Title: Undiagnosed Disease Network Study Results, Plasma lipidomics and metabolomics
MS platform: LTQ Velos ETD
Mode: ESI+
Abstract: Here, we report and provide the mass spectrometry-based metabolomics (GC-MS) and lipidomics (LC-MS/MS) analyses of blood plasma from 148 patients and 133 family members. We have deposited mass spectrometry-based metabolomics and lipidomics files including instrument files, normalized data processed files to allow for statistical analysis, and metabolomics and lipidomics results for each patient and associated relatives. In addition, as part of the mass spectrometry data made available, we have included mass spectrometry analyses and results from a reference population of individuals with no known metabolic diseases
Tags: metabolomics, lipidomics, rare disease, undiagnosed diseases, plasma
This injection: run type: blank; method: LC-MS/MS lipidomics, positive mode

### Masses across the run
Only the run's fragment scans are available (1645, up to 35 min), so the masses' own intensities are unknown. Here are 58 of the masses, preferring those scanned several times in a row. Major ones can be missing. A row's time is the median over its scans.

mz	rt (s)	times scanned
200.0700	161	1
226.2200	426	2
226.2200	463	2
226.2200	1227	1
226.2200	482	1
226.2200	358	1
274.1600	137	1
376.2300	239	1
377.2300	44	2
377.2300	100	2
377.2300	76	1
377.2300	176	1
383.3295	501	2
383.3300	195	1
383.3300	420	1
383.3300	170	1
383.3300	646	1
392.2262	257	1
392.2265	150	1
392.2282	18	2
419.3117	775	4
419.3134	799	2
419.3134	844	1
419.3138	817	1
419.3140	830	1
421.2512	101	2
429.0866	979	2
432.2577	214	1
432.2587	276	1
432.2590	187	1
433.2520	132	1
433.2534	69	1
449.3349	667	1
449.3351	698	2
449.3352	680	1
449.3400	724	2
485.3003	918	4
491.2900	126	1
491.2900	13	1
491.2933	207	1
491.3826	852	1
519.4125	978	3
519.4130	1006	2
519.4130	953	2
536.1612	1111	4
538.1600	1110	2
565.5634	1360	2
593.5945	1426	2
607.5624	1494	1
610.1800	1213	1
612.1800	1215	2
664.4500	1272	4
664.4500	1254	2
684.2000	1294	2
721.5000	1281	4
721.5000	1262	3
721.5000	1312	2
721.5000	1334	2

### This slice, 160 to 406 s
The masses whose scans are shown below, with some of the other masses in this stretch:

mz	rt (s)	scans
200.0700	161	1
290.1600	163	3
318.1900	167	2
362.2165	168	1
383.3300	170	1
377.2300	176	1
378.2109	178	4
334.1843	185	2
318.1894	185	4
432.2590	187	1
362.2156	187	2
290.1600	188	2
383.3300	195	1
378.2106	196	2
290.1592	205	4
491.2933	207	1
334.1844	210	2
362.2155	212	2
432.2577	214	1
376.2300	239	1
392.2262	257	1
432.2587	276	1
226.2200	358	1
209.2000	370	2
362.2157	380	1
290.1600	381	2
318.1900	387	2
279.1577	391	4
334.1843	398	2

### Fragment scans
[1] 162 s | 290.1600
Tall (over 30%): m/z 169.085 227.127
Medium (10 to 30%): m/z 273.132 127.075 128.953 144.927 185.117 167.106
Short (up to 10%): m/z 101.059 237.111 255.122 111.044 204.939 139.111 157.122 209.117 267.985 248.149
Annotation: Likely formula C13H20O6 ([M+NH4]+, ion C13H24NO6+). Estimated probability 0.88.
Possible structures for C13H20O6 [M+NH4]+ (probability):
- 6,8-dioxotridecanedioic acid, O=C(O)CCCCC(=O)CC(=O)CCCCC(=O)O (0.05)
- CCC1CC(=O)OC(C)CC(=O)OC(C)CC(=O)O1 (0.03)
- CC(C)(CC(=O)CC(=O)CC(C)(C)C(=O)O)C(=O)O (in silico) (0.03)
- something else (0.89)
Annotated peaks:
- 273.132: C13H21O6+ loss of NH3
- 255.122: C13H19O5+ loss of H2O + NH3
- 237.111: C13H17O4+ loss of 2 H2O + NH3
- 227.127: C12H19O4+ loss of CH5NO2
- 185.117: C10H17O3+
- 169.085: C9H13O3+
- 167.106: C10H15O2+
- 157.122: C9H17O2+
- 139.111: C9H15O+
- 127.075: C7H11O2+
- 111.044: C6H7O2+
- 101.059: C5H9O2+

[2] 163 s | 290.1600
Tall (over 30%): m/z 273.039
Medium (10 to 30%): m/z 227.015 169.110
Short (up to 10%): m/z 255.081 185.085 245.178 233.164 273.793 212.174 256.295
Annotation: The ion is C13H24NO6+. A better scan would help confirm this. Some main peaks are unassigned, so the spectrum may be mixed.

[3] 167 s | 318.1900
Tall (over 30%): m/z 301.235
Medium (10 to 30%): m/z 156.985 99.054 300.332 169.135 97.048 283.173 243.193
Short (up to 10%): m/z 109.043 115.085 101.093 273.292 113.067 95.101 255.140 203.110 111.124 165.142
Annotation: The ion is C15H28NO6+. A better scan would help confirm this. Some main peaks are unassigned, so the spectrum may be mixed.

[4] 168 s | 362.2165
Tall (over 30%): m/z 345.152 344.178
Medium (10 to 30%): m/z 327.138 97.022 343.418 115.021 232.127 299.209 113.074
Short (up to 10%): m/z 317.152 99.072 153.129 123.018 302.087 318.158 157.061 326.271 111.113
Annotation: The ion is C17H32NO7+. A better scan would help confirm this. Some main peaks are unassigned, so the spectrum may be mixed.

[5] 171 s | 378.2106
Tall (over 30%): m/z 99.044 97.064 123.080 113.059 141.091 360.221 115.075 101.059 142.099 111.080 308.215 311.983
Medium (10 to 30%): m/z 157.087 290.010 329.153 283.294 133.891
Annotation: Tentative formulas, best first: C17H32NO8+ 0.42; C21H32NO3S+ 0.08. By mass alone: 157.087 C8H13O3+.

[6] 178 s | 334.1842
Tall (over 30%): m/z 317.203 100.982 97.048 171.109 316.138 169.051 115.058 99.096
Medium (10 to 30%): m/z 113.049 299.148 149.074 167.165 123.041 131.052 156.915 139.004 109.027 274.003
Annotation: Best ion formula, uncertain: C15H28NO7+. A better scan would help confirm this. Some main peaks are unassigned, so the spectrum may be mixed.

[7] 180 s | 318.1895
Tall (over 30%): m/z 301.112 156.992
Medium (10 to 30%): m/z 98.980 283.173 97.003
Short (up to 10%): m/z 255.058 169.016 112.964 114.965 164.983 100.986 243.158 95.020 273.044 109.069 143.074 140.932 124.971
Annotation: The ion is C15H28NO6+. A better scan would help confirm this. Some main peaks are unassigned, so the spectrum may be mixed.

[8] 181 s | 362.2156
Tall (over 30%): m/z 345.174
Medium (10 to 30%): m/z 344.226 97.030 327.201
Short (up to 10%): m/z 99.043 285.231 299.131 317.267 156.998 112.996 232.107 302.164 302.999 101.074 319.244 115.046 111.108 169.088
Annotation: The ion is C17H32NO7+. A better scan would help confirm this. Some main peaks are unassigned, so the spectrum may be mixed.

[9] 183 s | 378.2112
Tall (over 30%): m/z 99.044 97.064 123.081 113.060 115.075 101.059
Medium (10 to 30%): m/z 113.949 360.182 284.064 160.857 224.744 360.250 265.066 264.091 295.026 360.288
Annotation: Best ion formula, uncertain: C17H32NO8+. Estimated probability 0.54.
Annotated peaks:
- 123.081: C8H11O+
- 115.075: C6H11O2+
- 113.060: C6H9O2+
- 101.059: C5H9O2+
- 99.044: C5H7O2+
- 97.064: C6H9O+

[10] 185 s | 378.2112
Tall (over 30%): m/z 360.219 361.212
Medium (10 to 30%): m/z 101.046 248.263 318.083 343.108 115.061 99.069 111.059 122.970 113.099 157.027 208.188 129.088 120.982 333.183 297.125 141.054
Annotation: Unassigned.

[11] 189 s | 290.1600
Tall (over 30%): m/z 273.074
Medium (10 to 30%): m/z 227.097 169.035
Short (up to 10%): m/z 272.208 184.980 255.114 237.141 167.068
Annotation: The ion is C13H24NO6+. A better scan would help confirm this. Some main peaks are unassigned, so the spectrum may be mixed.

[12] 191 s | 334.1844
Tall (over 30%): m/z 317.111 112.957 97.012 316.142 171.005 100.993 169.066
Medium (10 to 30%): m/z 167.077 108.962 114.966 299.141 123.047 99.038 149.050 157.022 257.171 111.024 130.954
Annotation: Best ion formula, uncertain: C15H28NO7+. A better scan would help confirm this. Some main peaks are unassigned, so the spectrum may be mixed.

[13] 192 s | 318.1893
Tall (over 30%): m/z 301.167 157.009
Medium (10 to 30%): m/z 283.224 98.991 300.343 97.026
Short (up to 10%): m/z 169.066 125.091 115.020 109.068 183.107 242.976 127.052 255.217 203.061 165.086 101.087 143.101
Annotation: The ion is C15H28NO6+. A better scan would help confirm this.

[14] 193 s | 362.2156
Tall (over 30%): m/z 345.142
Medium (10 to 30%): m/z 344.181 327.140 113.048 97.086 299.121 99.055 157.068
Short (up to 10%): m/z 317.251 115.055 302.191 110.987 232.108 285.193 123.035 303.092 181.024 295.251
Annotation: The ion is C17H32NO7+. A better scan would help confirm this. Some main peaks are unassigned, so the spectrum may be mixed.

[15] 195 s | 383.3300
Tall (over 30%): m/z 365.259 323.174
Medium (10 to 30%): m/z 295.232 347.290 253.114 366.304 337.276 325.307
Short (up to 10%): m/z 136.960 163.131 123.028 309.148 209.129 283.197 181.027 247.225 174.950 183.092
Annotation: Best ion formula, uncertain: C27H43O+. A better scan would help confirm this. Some main peaks are unassigned, so the spectrum may be mixed.

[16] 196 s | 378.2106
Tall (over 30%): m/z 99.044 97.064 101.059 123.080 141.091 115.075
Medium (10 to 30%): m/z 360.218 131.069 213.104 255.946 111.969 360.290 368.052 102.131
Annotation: Best ion formula, uncertain: C17H32NO8+. A better scan would help confirm this. Estimated probability 0.63.
Annotated peaks:
- 141.091: C8H13O2+
- 131.069: C6H11O3+
- 123.080: C8H11O+
- 115.075: C6H11O2+
- 101.059: C5H9O2+
- 99.044: C5H7O2+
- 97.064: C6H9O+

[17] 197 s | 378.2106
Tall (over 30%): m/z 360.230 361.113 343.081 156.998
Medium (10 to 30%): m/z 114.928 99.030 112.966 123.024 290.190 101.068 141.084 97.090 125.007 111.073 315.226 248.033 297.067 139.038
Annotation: Best ion formula, uncertain: C17H32NO8+. A better scan would help confirm this. Some main peaks are unassigned, so the spectrum may be mixed.

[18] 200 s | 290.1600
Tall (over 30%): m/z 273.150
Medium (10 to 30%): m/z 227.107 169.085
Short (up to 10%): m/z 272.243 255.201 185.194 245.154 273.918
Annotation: The ion is C13H24NO6+. A better scan would help confirm this. Some main peaks are unassigned, so the spectrum may be mixed.

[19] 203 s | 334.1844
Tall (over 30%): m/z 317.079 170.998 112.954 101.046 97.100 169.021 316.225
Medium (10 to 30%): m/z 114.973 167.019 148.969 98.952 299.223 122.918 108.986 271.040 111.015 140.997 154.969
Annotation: The ion is C15H28NO7+. A better scan would help confirm this. Some main peaks are unassigned, so the spectrum may be mixed.

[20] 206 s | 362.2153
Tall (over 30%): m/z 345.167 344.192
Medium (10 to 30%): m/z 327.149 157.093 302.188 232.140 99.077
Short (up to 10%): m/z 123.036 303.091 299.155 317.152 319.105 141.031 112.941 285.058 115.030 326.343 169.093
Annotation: Best ion formula, uncertain: C17H32NO7+. A better scan would help confirm this. Some main peaks are unassigned, so the spectrum may be mixed.

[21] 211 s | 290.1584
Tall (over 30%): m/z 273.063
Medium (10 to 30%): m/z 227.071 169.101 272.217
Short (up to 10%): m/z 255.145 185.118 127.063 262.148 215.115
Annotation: The ion is C13H24NO6+. A better scan would help confirm this. Some main peaks are unassigned, so the spectrum may be mixed.

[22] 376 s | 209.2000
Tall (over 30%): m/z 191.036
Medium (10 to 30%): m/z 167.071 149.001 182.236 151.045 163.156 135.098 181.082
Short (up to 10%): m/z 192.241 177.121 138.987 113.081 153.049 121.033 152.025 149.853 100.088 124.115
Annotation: By mass alone: 163.156 C6H19N4O+.

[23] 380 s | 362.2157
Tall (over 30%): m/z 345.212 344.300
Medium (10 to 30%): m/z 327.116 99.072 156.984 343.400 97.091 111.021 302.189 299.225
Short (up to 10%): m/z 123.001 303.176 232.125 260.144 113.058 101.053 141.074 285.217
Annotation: The ion is C17H32NO7+. A better scan would help confirm this. Some main peaks are unassigned, so the spectrum may be mixed.

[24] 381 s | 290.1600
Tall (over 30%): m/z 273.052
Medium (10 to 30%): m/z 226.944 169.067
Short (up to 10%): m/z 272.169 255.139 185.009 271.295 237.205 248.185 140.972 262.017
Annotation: The ion is C13H24NO6+. A better scan would help confirm this. Some main peaks are unassigned, so the spectrum may be mixed.

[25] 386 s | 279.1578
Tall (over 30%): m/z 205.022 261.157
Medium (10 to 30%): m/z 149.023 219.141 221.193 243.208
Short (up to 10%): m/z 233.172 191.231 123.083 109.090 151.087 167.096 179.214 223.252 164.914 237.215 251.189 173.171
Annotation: The ion is C16H23O4+. A better scan would help confirm this. Some main peaks are unassigned, so the spectrum may be mixed.

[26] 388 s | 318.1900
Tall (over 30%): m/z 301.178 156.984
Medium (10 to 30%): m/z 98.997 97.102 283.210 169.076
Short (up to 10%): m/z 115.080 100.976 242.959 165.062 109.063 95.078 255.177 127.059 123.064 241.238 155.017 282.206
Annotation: The ion is C15H28NO6+. A better scan would help confirm this. Some main peaks are unassigned, so the spectrum may be mixed.

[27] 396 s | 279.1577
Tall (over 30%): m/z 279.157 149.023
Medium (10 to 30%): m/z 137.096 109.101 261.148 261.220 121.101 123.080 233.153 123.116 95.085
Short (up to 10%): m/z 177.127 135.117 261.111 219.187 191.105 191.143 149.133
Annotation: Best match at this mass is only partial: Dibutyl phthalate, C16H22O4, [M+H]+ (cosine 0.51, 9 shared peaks). Tentative formulas, best first: C16H23O4+ 0.86. The first would be C16H22O4 as [M+H]+. If C16H23O4+: assigned ions: 261.148 C16H21O3+, 233.153 C15H21O2+, 191.143 C13H19O+, 177.127 C12H17O+, 149.133 C11H17+, 149.023 C8H5O3+, 137.096 C9H13O+, 135.117 C10H15+, 123.116 C9H15+, 123.080 C8H11O+, 121.101 C9H13+, 109.101 C8H13+, 95.085 C7H11+. Precursor loses H2O to 261.148, CH2O2 to 233.153.

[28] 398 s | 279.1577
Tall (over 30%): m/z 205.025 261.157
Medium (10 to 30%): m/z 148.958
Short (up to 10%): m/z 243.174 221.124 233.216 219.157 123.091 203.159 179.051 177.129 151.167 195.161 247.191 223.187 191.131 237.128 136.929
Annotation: The ion is C16H23O4+. A better scan would help confirm this. Some main peaks are unassigned, so the spectrum may be mixed.

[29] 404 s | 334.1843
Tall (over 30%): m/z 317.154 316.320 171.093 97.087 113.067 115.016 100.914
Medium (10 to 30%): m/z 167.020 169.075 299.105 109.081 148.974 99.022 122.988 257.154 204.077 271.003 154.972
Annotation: No annotation.

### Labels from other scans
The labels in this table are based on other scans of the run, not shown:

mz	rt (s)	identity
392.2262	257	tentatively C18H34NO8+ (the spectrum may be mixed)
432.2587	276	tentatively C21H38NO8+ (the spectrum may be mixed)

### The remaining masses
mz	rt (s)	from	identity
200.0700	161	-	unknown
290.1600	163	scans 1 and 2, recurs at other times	probably C13H20O6 [M+NH4]+ (perhaps background, or a peak's tail)
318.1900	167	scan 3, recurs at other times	probably C15H28NO6+ (the spectrum may be mixed) (perhaps background, or a peak's tail)
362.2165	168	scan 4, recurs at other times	probably C17H32NO7+ (the spectrum may be mixed) (perhaps background, or a peak's tail)
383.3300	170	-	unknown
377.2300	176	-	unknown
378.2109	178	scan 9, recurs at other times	tentatively C17H32NO8+ (perhaps background, or a peak's tail)
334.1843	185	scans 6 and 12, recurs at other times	tentatively C15H28NO7+ (the spectrum may be mixed) (perhaps background, or a peak's tail)
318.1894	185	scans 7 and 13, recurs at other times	probably C15H28NO6+ (the spectrum may be mixed) (perhaps background, or a peak's tail)
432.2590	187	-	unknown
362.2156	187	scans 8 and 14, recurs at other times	probably C17H32NO7+ (the spectrum may be mixed) (perhaps background, or a peak's tail)
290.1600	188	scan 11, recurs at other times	probably C13H24NO6+ (the spectrum may be mixed) (perhaps background, or a peak's tail)
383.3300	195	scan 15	tentatively C27H43O+ (the spectrum may be mixed)
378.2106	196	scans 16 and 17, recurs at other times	tentatively C17H32NO8+ (perhaps background, or a peak's tail)
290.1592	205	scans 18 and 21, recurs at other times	probably C13H24NO6+ (the spectrum may be mixed) (perhaps background, or a peak's tail)
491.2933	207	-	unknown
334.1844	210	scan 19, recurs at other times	probably C15H28NO7+ (the spectrum may be mixed) (perhaps background, or a peak's tail)
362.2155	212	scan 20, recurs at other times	tentatively C17H32NO7+ (the spectrum may be mixed) (perhaps background, or a peak's tail)
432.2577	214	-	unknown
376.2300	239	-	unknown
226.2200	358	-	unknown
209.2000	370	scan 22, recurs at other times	unknown (perhaps background, or a peak's tail)
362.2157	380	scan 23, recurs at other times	probably C17H32NO7+ (the spectrum may be mixed) (perhaps background, or a peak's tail)
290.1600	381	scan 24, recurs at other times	probably C13H24NO6+ (the spectrum may be mixed) (perhaps background, or a peak's tail)
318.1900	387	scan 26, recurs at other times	probably C15H28NO6+ (the spectrum may be mixed) (perhaps background, or a peak's tail)
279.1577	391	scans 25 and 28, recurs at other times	probably C16H23O4+ (the spectrum may be mixed) (perhaps background, or a peak's tail)
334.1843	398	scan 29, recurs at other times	unknown (perhaps background, or a peak's tail)